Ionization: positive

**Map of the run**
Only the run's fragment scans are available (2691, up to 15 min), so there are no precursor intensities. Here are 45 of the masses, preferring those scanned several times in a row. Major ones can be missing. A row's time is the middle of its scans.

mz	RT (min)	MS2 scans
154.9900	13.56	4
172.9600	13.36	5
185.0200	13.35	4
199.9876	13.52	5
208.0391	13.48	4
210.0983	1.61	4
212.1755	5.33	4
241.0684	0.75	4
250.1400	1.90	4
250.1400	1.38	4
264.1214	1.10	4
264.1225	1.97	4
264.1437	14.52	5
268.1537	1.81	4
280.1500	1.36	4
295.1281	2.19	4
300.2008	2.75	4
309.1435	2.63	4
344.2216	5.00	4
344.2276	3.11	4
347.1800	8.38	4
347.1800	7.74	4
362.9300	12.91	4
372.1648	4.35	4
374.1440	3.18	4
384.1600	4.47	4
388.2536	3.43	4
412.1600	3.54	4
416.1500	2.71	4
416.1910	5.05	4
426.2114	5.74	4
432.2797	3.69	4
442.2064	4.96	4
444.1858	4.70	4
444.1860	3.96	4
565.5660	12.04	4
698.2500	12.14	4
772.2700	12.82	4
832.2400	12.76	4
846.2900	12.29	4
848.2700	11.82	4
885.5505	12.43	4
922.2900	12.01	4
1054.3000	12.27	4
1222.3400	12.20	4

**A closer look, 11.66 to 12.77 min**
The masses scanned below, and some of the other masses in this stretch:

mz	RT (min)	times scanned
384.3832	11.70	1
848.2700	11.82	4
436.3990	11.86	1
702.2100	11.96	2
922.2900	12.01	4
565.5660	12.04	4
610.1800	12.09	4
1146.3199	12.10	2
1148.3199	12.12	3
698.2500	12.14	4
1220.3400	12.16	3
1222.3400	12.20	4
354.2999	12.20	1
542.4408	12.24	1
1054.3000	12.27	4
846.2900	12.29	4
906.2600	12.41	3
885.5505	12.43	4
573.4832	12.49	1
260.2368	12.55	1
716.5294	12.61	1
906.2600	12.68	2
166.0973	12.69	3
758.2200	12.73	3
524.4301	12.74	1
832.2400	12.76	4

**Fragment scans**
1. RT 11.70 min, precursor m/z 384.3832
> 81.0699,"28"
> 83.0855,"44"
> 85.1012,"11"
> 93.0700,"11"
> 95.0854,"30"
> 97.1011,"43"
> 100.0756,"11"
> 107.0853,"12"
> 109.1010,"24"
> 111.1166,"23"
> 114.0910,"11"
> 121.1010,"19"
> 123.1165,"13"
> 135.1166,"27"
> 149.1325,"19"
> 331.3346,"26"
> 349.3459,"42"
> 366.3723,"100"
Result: The ion is C24H50NO2+. Estimated probability 1.00. Likely class: Fatty Acyls.
Peak formulas, by exact mass: 81.0699 = C6H9+; 83.0855 = C6H11+; 85.1012 = C6H13+; 93.0700 = C7H9+; 95.0854 = C7H11+; 97.1011 = C7H13+; 100.0756 = C5H10NO+; 107.0853 = C8H11+; 109.1010 = C8H13+; 111.1166 = C8H15+; 114.0910 = C6H12NO+; 123.1165 = C9H15+; 135.1166 = C10H15+; 149.1325 = C11H17+; 331.3346 = C24H43+ (loss of 2 H2O + NH3); 349.3459 = C24H45O+ (loss of H2O + NH3); 366.3723 = C24H48NO+ (loss of H2O)

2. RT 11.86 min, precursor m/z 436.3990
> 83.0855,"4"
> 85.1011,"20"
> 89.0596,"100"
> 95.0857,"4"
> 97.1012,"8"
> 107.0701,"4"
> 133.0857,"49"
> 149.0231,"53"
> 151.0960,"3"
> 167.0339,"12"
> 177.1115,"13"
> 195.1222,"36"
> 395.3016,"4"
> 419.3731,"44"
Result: Ion C24H54NO5+, likely [M+NH4]+ of C24H50O5; structure open. Estimated probability 0.98.
Structure candidates for C24H50O5 [M+NH4]+, most likely first: 2-[2-[2-(2-hexadecoxyethoxy)ethoxy]ethoxy]ethanol, CCCCCCCCCCCCCCCCOCCOCCOCCOCCO (0.45); not listed (0.55)
Peak formulas, by exact mass: 85.1011 = C6H13+; 97.1012 = C7H13+; 107.0701 = C4H11O3+; 195.1222 = C8H19O5+; 419.3731 = C24H51O5+ (loss of NH3)

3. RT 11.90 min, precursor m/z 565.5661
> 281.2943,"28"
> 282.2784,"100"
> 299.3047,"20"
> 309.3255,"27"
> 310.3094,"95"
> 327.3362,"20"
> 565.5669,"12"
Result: The ion is C36H73N2O2+. Estimated probability 1.00.
Peak formulas, by exact mass: 281.2943 = C18H37N2+; 282.2784 = C18H36NO+; 299.3047 = C18H39N2O+; 309.3255 = C20H41N2+; 310.3094 = C20H40NO+; 327.3362 = C20H43N2O+; 565.5669 = C36H73N2O2+ precursor

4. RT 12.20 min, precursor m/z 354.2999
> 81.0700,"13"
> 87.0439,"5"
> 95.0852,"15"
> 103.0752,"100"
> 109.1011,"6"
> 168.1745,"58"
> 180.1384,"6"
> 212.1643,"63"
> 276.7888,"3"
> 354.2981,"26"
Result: The ion is C21H40NO3+. Estimated probability 0.95.
Peak formulas, by exact mass: 81.0700 = C6H9+; 87.0439 = C4H7O2+; 95.0852 = C7H11+; 103.0752 = C5H11O2+; 109.1011 = C8H13+; 168.1745 = C11H22N+; 180.1384 = C11H18NO+; 212.1643 = C12H22NO2+; 354.2981 = C21H40NO3+ precursor

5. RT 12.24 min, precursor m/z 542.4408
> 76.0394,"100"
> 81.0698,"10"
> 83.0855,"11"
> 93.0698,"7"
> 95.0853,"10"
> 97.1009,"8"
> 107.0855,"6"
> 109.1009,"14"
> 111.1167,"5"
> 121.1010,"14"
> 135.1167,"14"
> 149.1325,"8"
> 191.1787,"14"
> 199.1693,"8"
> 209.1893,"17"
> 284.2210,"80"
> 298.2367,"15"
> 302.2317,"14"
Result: The ion is C31H60NO6+. Estimated probability 0.98. Likely class: Carboxylic acids and derivatives.
Peak formulas, by exact mass: 76.0394 = C2H6NO2+; 81.0698 = C6H9+; 83.0855 = C6H11+; 93.0698 = C7H9+; 95.0853 = C7H11+; 97.1009 = C7H13+; 107.0855 = C8H11+; 109.1009 = C8H13+; 111.1167 = C8H15+; 135.1167 = C10H15+; 149.1325 = C11H17+; 191.1787 = C14H23+; 199.1693 = C12H23O2+; 209.1893 = C14H25O+; 284.2210 = C16H30NO3+; 298.2367 = C17H32NO3+; 302.2317 = C16H32NO4+

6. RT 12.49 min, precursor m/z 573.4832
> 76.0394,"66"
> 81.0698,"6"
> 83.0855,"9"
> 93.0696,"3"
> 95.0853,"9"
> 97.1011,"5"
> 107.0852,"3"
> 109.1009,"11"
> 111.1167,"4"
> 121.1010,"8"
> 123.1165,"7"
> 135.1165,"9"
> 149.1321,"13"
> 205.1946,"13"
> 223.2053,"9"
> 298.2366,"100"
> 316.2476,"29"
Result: The ion is C32H65N2O6+. Estimated probability 0.99. Likely class: Carboxylic acids and derivatives.
Peak formulas, by exact mass: 76.0394 = C2H6NO2+; 81.0698 = C6H9+; 83.0855 = C6H11+; 95.0853 = C7H11+; 97.1011 = C7H13+; 109.1009 = C8H13+; 123.1165 = C9H15+; 135.1165 = C10H15+; 149.1321 = C11H17+; 205.1946 = C15H25+; 223.2053 = C15H27O+; 298.2366 = C17H32NO3+; 316.2476 = C17H34NO4+

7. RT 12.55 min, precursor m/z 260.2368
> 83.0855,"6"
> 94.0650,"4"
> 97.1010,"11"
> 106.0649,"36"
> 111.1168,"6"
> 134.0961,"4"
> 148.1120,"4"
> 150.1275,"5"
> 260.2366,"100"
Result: The ion is C18H30N+. Estimated probability 0.99.
Peak formulas, by exact mass: 83.0855 = C6H11+; 94.0650 = C6H8N+; 97.1010 = C7H13+; 106.0649 = C7H8N+; 111.1168 = C8H15+; 134.0961 = C9H12N+; 148.1120 = C10H14N+; 150.1275 = C10H16N+; 260.2366 = C18H30N+ precursor

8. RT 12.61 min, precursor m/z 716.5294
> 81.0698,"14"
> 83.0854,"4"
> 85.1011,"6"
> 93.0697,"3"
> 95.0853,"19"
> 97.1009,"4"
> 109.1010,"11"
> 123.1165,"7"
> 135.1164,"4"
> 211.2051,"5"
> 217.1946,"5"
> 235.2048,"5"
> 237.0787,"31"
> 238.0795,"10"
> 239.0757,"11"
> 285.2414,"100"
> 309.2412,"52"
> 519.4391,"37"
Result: Ion formula probably C39H74NO10+. Estimated probability 0.56.
Peak formulas, by exact mass: 81.0698 = C6H9+; 85.1011 = C6H13+; 95.0853 = C7H11+; 97.1009 = C7H13+; 109.1010 = C8H13+; 123.1165 = C9H15+; 211.2051 = C14H27O+; 217.1946 = C16H25+; 235.2048 = C16H27O+; 237.0787 = C15H11NO2+•; 239.0757 = C8H15O8+; 285.2414 = C17H33O3+; 309.2412 = C19H33O3+; 519.4391 = C33H59O4+

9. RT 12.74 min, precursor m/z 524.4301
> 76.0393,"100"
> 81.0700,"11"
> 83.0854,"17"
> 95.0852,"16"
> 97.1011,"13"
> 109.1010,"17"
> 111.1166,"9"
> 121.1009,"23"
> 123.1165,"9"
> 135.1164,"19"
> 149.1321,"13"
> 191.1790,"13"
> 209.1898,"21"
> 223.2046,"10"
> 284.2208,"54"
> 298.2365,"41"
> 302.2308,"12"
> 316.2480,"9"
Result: The ion is C31H58NO5+. Estimated probability 1.00.
Peak formulas, by exact mass: 76.0393 = C2H6NO2+; 81.0700 = C6H9+; 83.0854 = C6H11+; 95.0852 = C7H11+; 97.1011 = C7H13+; 109.1010 = C8H13+; 111.1166 = C8H15+; 123.1165 = C9H15+; 135.1164 = C10H15+; 149.1321 = C11H17+; 191.1790 = C14H23+; 209.1898 = C14H25O+; 223.2046 = C15H27O+; 284.2208 = C16H30NO3+; 298.2365 = C17H32NO3+; 302.2308 = C16H32NO4+; 316.2480 = C17H34NO4+

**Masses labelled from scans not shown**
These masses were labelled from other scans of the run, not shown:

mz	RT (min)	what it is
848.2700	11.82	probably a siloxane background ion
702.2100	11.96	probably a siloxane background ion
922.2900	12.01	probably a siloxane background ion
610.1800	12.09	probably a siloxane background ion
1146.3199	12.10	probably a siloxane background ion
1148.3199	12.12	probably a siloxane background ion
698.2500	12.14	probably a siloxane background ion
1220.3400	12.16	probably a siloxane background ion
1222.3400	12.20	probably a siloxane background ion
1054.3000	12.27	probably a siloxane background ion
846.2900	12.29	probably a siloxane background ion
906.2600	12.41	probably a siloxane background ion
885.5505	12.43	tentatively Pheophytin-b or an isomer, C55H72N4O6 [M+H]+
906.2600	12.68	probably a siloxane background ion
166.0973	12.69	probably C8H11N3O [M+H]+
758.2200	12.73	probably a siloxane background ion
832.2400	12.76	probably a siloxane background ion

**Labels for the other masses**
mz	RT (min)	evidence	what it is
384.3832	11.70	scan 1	C24H50NO2+
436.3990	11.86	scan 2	probably C24H50O5 [M+NH4]+, in a PEG-type series, so probably a contaminant
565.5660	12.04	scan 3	C36H73N2O2+
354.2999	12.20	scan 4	C21H40NO3+
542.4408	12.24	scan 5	C31H60NO6+
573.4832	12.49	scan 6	C32H65N2O6+
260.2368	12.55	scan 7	C18H30N+
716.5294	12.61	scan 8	tentatively C39H74NO10+
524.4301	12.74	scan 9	C31H58NO5+